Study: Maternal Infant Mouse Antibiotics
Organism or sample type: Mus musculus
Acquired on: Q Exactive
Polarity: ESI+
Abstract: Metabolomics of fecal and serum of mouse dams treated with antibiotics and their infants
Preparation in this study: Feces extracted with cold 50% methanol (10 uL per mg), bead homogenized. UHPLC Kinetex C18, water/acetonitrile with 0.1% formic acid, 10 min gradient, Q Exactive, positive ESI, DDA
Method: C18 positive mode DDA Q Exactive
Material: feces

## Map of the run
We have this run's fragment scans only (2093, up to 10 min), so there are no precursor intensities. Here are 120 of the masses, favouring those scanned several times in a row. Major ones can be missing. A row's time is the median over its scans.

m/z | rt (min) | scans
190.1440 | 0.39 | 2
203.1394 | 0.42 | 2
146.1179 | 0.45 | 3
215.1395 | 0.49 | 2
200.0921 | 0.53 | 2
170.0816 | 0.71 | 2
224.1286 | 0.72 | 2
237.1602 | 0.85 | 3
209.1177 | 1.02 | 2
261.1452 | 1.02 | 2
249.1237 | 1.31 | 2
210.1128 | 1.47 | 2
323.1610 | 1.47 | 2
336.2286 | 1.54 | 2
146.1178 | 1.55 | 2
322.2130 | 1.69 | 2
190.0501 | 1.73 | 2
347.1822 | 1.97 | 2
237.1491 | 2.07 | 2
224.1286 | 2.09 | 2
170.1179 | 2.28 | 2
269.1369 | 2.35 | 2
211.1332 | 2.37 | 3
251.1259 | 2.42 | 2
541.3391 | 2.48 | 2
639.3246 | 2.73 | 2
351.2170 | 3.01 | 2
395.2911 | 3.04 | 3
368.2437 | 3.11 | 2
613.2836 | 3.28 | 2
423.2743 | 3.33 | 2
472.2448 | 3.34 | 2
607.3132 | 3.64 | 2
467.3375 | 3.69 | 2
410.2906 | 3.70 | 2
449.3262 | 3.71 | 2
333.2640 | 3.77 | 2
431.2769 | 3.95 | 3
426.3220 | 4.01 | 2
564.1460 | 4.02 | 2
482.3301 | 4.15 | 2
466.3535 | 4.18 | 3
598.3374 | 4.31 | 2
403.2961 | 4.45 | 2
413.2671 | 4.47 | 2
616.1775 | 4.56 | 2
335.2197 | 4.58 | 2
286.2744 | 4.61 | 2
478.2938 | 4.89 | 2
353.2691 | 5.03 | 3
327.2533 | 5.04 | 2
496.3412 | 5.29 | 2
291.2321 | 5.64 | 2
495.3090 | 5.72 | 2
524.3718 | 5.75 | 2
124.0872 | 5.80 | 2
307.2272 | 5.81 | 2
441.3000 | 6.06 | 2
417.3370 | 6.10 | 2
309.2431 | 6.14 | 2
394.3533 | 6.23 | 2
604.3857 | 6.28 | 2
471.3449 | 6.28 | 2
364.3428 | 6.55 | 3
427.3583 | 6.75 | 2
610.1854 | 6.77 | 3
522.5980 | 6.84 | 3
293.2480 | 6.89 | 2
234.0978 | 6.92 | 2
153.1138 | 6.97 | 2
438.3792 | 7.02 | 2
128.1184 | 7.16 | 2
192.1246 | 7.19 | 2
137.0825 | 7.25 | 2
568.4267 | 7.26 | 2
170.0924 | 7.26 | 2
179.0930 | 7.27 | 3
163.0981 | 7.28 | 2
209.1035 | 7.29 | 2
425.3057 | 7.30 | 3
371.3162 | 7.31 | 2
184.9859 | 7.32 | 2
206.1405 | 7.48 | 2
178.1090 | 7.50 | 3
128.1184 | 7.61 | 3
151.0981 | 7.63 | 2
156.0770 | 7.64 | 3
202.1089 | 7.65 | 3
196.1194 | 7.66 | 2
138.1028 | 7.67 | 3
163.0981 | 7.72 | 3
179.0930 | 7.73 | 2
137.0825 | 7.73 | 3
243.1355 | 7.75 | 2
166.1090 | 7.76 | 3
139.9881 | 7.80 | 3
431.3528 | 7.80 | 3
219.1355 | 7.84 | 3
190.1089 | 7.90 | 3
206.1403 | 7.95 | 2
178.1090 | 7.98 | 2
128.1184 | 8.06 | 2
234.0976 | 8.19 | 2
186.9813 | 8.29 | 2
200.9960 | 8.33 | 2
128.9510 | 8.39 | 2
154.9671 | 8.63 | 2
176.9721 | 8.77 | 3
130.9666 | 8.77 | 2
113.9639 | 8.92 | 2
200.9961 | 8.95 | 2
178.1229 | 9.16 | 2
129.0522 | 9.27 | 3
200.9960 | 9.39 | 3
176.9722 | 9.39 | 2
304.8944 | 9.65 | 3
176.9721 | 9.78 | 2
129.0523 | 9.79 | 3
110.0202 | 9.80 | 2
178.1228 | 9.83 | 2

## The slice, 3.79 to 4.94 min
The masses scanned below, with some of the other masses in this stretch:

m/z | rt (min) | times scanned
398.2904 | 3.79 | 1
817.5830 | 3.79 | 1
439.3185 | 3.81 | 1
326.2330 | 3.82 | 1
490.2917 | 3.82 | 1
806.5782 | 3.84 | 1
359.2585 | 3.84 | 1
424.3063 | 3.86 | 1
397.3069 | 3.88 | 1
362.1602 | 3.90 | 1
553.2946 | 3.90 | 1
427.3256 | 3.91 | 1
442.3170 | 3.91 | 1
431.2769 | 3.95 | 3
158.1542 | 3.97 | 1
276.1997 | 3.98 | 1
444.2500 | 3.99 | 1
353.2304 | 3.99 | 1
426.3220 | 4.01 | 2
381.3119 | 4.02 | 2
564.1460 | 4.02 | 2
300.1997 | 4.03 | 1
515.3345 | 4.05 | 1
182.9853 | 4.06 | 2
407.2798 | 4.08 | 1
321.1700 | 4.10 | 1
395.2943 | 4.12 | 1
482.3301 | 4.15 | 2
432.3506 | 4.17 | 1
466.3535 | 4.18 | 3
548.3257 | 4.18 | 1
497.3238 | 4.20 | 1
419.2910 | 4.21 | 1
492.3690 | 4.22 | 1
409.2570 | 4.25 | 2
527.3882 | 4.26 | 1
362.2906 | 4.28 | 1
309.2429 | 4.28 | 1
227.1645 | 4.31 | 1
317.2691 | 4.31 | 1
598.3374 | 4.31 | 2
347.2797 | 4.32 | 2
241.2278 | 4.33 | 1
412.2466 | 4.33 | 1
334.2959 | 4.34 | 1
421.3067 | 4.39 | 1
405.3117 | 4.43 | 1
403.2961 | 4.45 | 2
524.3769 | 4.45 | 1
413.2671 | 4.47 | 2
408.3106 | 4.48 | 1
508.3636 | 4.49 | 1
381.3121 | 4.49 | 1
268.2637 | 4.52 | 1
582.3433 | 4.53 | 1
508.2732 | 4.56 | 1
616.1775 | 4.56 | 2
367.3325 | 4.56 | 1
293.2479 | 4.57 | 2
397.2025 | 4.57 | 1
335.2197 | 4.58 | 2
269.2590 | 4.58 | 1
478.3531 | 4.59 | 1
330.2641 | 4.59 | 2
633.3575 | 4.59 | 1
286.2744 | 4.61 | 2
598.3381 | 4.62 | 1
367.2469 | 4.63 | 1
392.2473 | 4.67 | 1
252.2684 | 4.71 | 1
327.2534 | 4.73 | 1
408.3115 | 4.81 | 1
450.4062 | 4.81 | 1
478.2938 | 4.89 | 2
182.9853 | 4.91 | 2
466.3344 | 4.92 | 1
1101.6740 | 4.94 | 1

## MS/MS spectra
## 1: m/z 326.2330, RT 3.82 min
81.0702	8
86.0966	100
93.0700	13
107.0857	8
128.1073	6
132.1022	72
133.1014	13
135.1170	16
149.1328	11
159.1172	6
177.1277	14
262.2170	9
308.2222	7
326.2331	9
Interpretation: Assigned ions: 132.1022 C6H14NO2+, 86.0966 C5H12N+. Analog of FA 11:1 amide of leucine; mass difference +27.9949, +CO. Likely C18H31NO4, observed as [M+H]+. Treat the relationship as a lead only.

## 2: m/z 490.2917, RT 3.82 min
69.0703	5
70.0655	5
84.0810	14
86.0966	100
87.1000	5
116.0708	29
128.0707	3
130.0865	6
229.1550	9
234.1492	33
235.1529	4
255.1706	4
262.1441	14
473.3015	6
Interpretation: Ion C26H40N3O6+, likely [M+H]+ of C26H39N3O6; structure open. Likely class: Carboxylic acids and derivatives.

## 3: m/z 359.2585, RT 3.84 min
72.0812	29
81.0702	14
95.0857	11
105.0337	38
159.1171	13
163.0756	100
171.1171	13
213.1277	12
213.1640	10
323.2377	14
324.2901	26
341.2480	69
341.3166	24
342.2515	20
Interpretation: Composition C23H35O3+; not identified further.

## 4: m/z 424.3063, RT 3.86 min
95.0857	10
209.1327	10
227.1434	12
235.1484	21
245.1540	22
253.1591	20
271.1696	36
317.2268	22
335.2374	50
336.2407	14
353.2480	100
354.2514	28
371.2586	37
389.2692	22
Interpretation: Precursor loses H2O + NH3 to 389.2692. Tentatively 7-Ketodeoxycholic acid, CC(CCC(=O)O)C1CCC2C3C(=O)CC4CC(O)CCC4(C)C3CC(O)C12C (C24H38O5, [M+NH4]+). Likely class: Steroids and steroid derivatives.
Possible structures for C24H38O5 [M+NH4]+ (probability):
  7-Ketodeoxycholic acid, CC(CCC(=O)O)C1CCC2C3C(=O)CC4CC(O)CCC4(C)C3CC(O)C12C (0.66)
  other (0.34)

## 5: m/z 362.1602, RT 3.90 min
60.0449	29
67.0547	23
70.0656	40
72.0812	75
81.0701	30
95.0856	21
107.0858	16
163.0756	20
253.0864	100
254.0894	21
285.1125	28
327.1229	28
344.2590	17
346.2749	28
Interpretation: Composition C19H24NO6+; not identified further.

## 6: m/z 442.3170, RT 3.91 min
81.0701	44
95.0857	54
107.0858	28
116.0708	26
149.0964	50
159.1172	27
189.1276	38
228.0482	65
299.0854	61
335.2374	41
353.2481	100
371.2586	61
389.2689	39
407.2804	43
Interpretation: Precursor loses H2O + NH3 to 407.2804. Tentative composition C24H44NO6+. Likely class: Steroids and steroid derivatives.

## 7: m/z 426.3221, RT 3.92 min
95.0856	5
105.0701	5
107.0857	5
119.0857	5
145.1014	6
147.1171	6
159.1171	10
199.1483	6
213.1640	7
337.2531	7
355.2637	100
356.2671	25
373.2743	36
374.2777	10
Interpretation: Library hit: cholic acid; C24H40O5; [M+NH4]+; CC(CCC(=O)O)C1CCC2C3C(O)CC4CC(O)CCC4(C)C3CC(O)C12C. (Steroids and steroid derivatives)

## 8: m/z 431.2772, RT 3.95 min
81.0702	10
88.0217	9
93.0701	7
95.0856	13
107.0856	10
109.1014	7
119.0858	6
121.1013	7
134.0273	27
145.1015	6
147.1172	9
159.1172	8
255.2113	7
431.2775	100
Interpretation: Appears at about the same time as scan 7, and together they fit one molecule, C24H40O5, as [M+NH4]+ there and [M+Na]+ here. That would make the ion C24H40NaO5+.

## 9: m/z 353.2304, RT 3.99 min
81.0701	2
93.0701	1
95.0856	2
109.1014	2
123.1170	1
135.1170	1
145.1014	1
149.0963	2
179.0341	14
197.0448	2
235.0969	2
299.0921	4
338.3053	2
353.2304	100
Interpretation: Tentative composition C18H34NaO5+. This scan alone may not settle the call.

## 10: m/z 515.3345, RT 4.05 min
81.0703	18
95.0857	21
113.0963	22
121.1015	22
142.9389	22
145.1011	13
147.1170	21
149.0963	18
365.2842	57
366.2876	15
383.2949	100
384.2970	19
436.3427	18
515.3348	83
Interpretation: Tentative composition C29H48NaO6+. This scan alone may not settle the call.

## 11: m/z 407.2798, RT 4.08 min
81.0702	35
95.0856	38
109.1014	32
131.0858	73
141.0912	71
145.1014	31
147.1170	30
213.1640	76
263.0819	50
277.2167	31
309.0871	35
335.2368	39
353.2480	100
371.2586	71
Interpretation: Assigned product ions: 371.2586 C24H35O3+, 353.2480 C24H33O2+, 213.1640 C16H21+, 131.0858 C10H11+. Ion C24H39O5+, likely [M+H]+ of C24H38O5; structure open. Likely class: Steroids and steroid derivatives.
Possible structures for C24H38O5 [M+H]+ (probability):
  CC(CCC(=O)O)C1CCC2C3C(=CC(O)C12C)C1(C)CCC(O)CC1CC3O (0.10)
  3alpha,12beta-Dihydroxy-11-oxo-5beta-cholan-24-oic Acid, CC(CCC(=O)O)C1CCC2C3CCC4CC(O)CCC4(C)C3C(=O)C(O)C12C (0.06)
  CC(CCC(=O)O)C1CCC2C3C(O)CC4CC(O)CCC4(C)C3C(=O)CC12C (0.03)
  other (0.81)

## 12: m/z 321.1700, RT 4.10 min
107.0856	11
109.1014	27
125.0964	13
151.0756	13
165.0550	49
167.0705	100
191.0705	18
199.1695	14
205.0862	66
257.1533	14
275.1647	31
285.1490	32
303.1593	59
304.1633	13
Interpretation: Peaks explained: 303.1593 C18H23O4+, 285.1490 C18H21O3+, 275.1647 C17H23O3+, 205.0862 C12H13O3+, 167.0705 C9H11O3+, 165.0550 C9H9O3+. Composition C18H25O5+; not identified further.

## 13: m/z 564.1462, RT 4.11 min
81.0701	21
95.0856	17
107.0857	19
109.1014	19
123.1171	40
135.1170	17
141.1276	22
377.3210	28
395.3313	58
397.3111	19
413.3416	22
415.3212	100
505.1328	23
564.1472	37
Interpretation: Small ions: 141.1276 C9H17O+, 123.1171 C9H15+, 109.1014 C8H13+, 107.0857 C8H11+, 81.0701 C6H9+. Formula: undetermined. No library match.

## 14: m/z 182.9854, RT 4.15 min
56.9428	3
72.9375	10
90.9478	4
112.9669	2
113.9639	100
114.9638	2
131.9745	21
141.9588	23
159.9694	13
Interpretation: Likely inorganic or metal-containing ion.

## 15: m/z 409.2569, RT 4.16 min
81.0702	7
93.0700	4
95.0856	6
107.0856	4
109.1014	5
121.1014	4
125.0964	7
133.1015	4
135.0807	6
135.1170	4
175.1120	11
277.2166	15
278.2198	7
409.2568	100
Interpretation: Ion C21H38NaO6+, likely [M+Na]+ of C21H38O6; structure open. Another ion of the same compound would help confirm this.

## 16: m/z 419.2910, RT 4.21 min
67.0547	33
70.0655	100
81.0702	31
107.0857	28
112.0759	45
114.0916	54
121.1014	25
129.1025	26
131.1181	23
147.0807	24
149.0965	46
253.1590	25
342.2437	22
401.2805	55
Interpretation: Fragment formulas: 401.2805 C24H37N2O3+, 114.0916 C6H12NO+, 70.0655 C4H8N+. Composition C24H39N2O4+; not identified further.

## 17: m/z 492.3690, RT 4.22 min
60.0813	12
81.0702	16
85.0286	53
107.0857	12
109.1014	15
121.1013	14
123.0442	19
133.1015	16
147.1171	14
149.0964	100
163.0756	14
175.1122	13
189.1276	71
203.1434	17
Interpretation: Fragment formulas: 203.1434 C14H19O+, 189.1276 C13H17O+, 149.0964 C10H13O+, 133.1015 C10H13+, 123.0442 C7H7O2+, 85.0286 C4H5O2+. [M+H]+ of CAR 22:4;O, C29H49NO5 (rule-based lipid annotation).

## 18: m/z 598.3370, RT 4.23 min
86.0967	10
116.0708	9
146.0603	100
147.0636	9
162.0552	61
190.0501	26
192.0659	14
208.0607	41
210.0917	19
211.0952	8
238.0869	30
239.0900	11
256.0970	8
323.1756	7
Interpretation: Small ions: 116.0708 C5H10NO2+, 86.0967 C5H12N+. Formula: undetermined. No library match.

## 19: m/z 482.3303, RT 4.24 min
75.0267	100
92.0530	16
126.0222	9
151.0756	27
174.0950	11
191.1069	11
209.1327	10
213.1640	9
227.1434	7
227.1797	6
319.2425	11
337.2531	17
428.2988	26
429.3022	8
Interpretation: Precursor loses 3 H2O to 428.2988. Peaks explained: 151.0756 C9H11O2+, 75.0267 C3H7S+. Tentatively CSCCNC(=O)CCC(C)C1CCC2C3C(O)CC4CC(O)CCC4(C)C3CC(O)C12C or a related isomer (C27H47NO4S, [M+H]+). Likely class: Steroids and steroid derivatives.
Possible structures for C27H47NO4S [M+H]+ (probability):
  CSCCNC(=O)CCC(C)C1CCC2C3C(O)CC4CC(O)CCC4(C)C3CC(O)C12C (0.40)
  CSCCNC(=O)CCC(C)C1CCC2C3C(O)C(O)C4CC(O)CCC4(C)C3CCC12C (0.13)
  other (0.47)

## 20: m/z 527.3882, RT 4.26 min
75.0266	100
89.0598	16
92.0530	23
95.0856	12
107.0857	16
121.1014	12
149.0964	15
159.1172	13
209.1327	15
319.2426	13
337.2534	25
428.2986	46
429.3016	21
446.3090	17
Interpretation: Peaks explained: 428.2986 C27H42NOS+, 75.0266 C3H7S+. Tentative composition C29H55N2O4S+. Likely class: Steroids and steroid derivatives.

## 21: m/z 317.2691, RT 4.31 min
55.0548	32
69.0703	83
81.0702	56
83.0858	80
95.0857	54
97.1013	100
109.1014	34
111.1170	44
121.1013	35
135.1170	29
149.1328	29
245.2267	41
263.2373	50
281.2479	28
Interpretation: Precursor loses 2 H2O to 281.2479, 3 H2O to 263.2373. [M+H]+ of C18H36O4; probably 9,10-Dihydroxystearic acid, CCCCCCCCC(O)C(O)CCCCCCCC(=O)O or a near isomer. Likely class: Fatty Acyls.

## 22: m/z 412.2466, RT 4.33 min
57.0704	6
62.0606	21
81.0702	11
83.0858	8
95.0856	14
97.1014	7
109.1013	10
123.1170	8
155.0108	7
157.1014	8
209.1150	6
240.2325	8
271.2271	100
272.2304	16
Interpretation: Fragments are those of a lysophosphatidylethanolamine. Mass fits LPE 13:0, C18H38NO7P, as [M+H]+.

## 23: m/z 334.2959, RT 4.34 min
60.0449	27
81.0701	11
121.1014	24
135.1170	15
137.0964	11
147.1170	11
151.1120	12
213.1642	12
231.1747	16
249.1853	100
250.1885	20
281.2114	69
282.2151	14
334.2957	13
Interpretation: Elutes with scan 21, and the two masses fit one molecule, C18H36O4, as [M+H]+ there and [M+NH4]+ here. The ion is then C18H40NO4+.

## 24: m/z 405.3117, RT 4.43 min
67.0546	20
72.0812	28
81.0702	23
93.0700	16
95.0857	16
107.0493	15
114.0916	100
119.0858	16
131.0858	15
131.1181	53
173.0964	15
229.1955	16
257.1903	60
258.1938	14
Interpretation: Assigned product ions: 257.1903 C18H25O+, 131.1181 C6H15N2O+, 114.0916 C6H12NO+. Ion C24H41N2O3+, likely [M+H]+ of C24H40N2O3; structure open.

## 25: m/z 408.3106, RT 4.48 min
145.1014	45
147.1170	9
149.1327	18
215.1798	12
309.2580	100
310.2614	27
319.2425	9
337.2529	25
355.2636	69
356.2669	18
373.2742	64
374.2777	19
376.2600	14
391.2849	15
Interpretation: Fragments: 355.2636 C24H35O2+, 309.2580 C23H33+. Formula C24H38O4, ion [M+NH4]+. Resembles 12-Ketolithocholic acid (CC(CCC(=O)O)C1CCC2C3CCC4CC(O)CCC4(C)C3CC(=O)C12C) but not peak for peak; possibly an isomer. (Steroids and steroid derivatives)

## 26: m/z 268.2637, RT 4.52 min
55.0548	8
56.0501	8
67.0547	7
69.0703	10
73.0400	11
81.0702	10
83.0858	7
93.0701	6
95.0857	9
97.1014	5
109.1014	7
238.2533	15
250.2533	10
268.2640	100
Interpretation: Composition C17H34NO+; not identified further.

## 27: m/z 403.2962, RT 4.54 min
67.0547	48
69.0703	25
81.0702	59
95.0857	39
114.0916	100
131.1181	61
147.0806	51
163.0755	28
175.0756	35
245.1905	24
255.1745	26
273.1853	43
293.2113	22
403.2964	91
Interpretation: Tentative composition C24H39N2O3+.

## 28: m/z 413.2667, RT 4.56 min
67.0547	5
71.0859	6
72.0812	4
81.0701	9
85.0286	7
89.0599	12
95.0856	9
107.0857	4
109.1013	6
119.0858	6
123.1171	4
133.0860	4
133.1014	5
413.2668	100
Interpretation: Appears at about the same time as scan 25, and together they fit one molecule, C24H38O4, as [M+NH4]+ there and [M+Na]+ here. Going by this scan only: Small ions: 119.0858 C9H11+, 95.0856 C7H11+, 89.0599 C4H9O2+, 85.0286 C4H5O2+, 81.0701 C6H9+. Often a marker: 89.0599 (polyethylene glycol unit); isomers are possible. Formula: undetermined. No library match.

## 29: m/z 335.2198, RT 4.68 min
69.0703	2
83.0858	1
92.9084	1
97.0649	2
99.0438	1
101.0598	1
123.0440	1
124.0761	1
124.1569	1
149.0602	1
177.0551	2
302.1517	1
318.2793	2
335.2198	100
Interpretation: Tentative composition C18H32NaO4+. This scan alone may not settle the call.

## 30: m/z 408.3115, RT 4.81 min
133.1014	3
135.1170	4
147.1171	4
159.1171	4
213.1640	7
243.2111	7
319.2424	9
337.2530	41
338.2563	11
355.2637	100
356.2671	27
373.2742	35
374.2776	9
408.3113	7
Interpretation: Precursor loses H2O + NH3 to 373.2742. Tentatively 7alpha-hydroxy-3-oxo-5beta-cholan-24-oate, CC(CCC(=O)O)C1CCC2C3C(O)CC4CC(=O)CCC4(C)C3CCC12C or a related isomer (C24H38O4, [M+NH4]+). Likely class: Steroids and steroid derivatives.
Possible structures for C24H38O4 [M+NH4]+ (probability):
  7alpha-hydroxy-3-oxo-5beta-cholan-24-oate, CC(CCC(=O)O)C1CCC2C3C(O)CC4CC(=O)CCC4(C)C3CCC12C (0.41)
  12alpha-hydroxy-3-oxo-5beta-cholan-24-oate, CC(CCC(=O)O)C1CCC2C3CCC4CC(=O)CCC4(C)C3CC(O)C12C (0.24)
  3beta-Hydroxy-11-oxo-5beta-cholan-24-oic Acid, CC(CCC(=O)O)C1CCC2C3CCC4CC(O)CCC4(C)C3C(=O)CC12C (0.06)
  CC(CCC(=O)O)C1CCC2C3CC(=O)C4CC(O)CCC4(C)C3CCC12C (0.05)
  other (0.24)

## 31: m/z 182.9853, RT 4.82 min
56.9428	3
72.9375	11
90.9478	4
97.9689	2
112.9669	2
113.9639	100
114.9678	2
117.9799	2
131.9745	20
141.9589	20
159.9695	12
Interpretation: Likely inorganic or metal-containing ion.

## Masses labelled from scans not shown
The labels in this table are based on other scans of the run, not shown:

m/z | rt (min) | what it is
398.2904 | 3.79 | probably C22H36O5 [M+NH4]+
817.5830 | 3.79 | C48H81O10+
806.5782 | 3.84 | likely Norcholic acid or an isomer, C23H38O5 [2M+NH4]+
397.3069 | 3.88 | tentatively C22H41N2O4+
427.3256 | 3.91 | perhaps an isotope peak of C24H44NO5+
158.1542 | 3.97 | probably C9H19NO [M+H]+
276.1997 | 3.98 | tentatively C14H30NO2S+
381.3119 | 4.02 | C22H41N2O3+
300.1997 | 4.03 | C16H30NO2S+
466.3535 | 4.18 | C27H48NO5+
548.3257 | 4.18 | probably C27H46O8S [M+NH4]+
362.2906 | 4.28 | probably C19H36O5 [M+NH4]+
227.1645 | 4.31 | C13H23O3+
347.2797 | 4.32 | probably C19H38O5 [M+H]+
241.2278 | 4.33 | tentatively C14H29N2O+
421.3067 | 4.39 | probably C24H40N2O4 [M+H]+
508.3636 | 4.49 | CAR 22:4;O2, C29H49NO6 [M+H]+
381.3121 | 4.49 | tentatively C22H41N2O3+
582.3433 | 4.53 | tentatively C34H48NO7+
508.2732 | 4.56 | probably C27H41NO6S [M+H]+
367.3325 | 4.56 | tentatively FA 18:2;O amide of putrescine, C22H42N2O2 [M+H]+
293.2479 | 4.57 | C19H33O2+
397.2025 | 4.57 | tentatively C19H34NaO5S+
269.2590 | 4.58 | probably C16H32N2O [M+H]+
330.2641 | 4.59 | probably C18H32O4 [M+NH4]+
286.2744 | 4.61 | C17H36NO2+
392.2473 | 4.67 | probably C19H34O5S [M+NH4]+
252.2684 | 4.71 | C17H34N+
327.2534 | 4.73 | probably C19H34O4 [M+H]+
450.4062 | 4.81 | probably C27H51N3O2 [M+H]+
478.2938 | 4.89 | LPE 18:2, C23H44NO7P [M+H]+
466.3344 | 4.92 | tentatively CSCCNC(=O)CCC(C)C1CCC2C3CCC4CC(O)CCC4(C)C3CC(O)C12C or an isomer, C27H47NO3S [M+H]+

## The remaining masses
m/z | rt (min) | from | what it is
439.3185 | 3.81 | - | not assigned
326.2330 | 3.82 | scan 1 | probably C18H31NO4 [M+H]+
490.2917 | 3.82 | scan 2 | probably C26H39N3O6 [M+H]+
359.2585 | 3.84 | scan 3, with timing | probably [M+H-2H2O]+ of the molecule that gives 806.5782 (likely Norcholic acid or an isomer)
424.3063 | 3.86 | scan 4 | tentatively 7-Ketodeoxycholic acid, C24H38O5 [M+NH4]+
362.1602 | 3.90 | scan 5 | C19H24NO6+
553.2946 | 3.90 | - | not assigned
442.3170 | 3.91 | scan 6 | tentatively C24H44NO6+
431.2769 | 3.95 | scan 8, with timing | probably [M+Na]+ of the molecule that gives 426.3220 (putatively cholic acid)
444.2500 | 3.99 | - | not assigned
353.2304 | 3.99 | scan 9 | tentatively C18H34NaO5+
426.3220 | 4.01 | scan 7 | putatively cholic acid, C24H40O5 [M+NH4]+
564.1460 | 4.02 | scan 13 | not assigned
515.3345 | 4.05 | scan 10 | tentatively C29H48NaO6+
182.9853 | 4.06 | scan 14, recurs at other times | probably an inorganic or metal-containing ion (perhaps background, or a peak's tail)
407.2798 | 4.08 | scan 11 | probably C24H38O5 [M+H]+
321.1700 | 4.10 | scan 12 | C18H25O5+
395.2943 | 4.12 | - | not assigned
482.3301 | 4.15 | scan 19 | tentatively CSCCNC(=O)CCC(C)C1CCC2C3C(O)CC4CC(O)CCC4(C)C3CC(O)C12C or an isomer, C27H47NO4S [M+H]+
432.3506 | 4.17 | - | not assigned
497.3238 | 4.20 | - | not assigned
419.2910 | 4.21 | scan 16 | C24H39N2O4+
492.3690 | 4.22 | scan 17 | CAR 22:4;O, C29H49NO5 [M+H]+
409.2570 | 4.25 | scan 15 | probably C21H38O6 [M+Na]+
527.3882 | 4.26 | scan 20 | tentatively C29H55N2O4S+
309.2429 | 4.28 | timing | probably [M+H-2H2O]+ of the molecule that gives 362.2906 (C19H36O5)
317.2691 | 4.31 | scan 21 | likely 9,10-Dihydroxystearic acid or an isomer, C18H36O4 [M+H]+
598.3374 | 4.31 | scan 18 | not assigned
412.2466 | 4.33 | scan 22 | LPE 13:0, C18H38NO7P [M+H]+
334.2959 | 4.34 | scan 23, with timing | probably [M+NH4]+ of the molecule that gives 317.2691 (likely 9,10-Dihydroxystearic acid or an isomer)
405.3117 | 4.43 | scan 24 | probably C24H40N2O3 [M+H]+
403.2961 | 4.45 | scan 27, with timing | probably [M+H-H2O]+ of the molecule that gives 421.3067 (C24H40N2O4)
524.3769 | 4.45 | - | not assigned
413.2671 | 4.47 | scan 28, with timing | probably [M+Na]+ of the molecule that gives 408.3106 (tentatively 12-Ketolithocholic acid or an isomer)
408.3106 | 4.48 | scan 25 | tentatively 12-Ketolithocholic acid or an isomer, C24H38O4 [M+NH4]+
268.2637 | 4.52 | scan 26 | C17H34NO+
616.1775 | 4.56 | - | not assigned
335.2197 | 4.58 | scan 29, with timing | probably [M+Na]+ of the molecule that gives 330.2641 (C18H32O4)
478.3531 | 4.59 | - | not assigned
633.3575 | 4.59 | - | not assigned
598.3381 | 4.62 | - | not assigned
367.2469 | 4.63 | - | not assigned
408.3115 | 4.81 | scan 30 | tentatively 7alpha-hydroxy-3-oxo-5beta-cholan-24-oate or an isomer, C24H38O4 [M+NH4]+
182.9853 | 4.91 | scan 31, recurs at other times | probably an inorganic or metal-containing ion (perhaps background, or a peak's tail)
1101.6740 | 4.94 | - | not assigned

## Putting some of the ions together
- At 3.84 min, 2 masses probably come from one molecule, likely Norcholic acid or an isomer (C23H38O5): 806.5782 [2M+NH4]+ and 359.2585 [M+H-2H2O]+.
- At 4.01 min, 2 masses probably come from one molecule, putatively cholic acid (C24H40O5): 426.3220 [M+NH4]+ and 431.2769 [M+Na]+.
- At 4.28 min, 2 masses probably come from one molecule, C19H36O5: 362.2906 [M+NH4]+ and 309.2429 [M+H-2H2O]+.
- At 4.31 min, 2 masses probably come from one molecule, likely 9,10-Dihydroxystearic acid or an isomer (C18H36O4): 317.2691 [M+H]+ and 334.2959 [M+NH4]+.
- At 4.39 min, 2 masses probably come from one molecule, C24H40N2O4: 421.3067 [M+H]+ and 403.2961 [M+H-H2O]+.
- At 4.48 min, 2 masses probably come from one molecule, tentatively 12-Ketolithocholic acid or an isomer (C24H38O4): 408.3106 [M+NH4]+ and 413.2671 [M+Na]+.
- At 4.59 min, 2 masses probably come from one molecule, C18H32O4: 330.2641 [M+NH4]+ and 335.2197 [M+Na]+.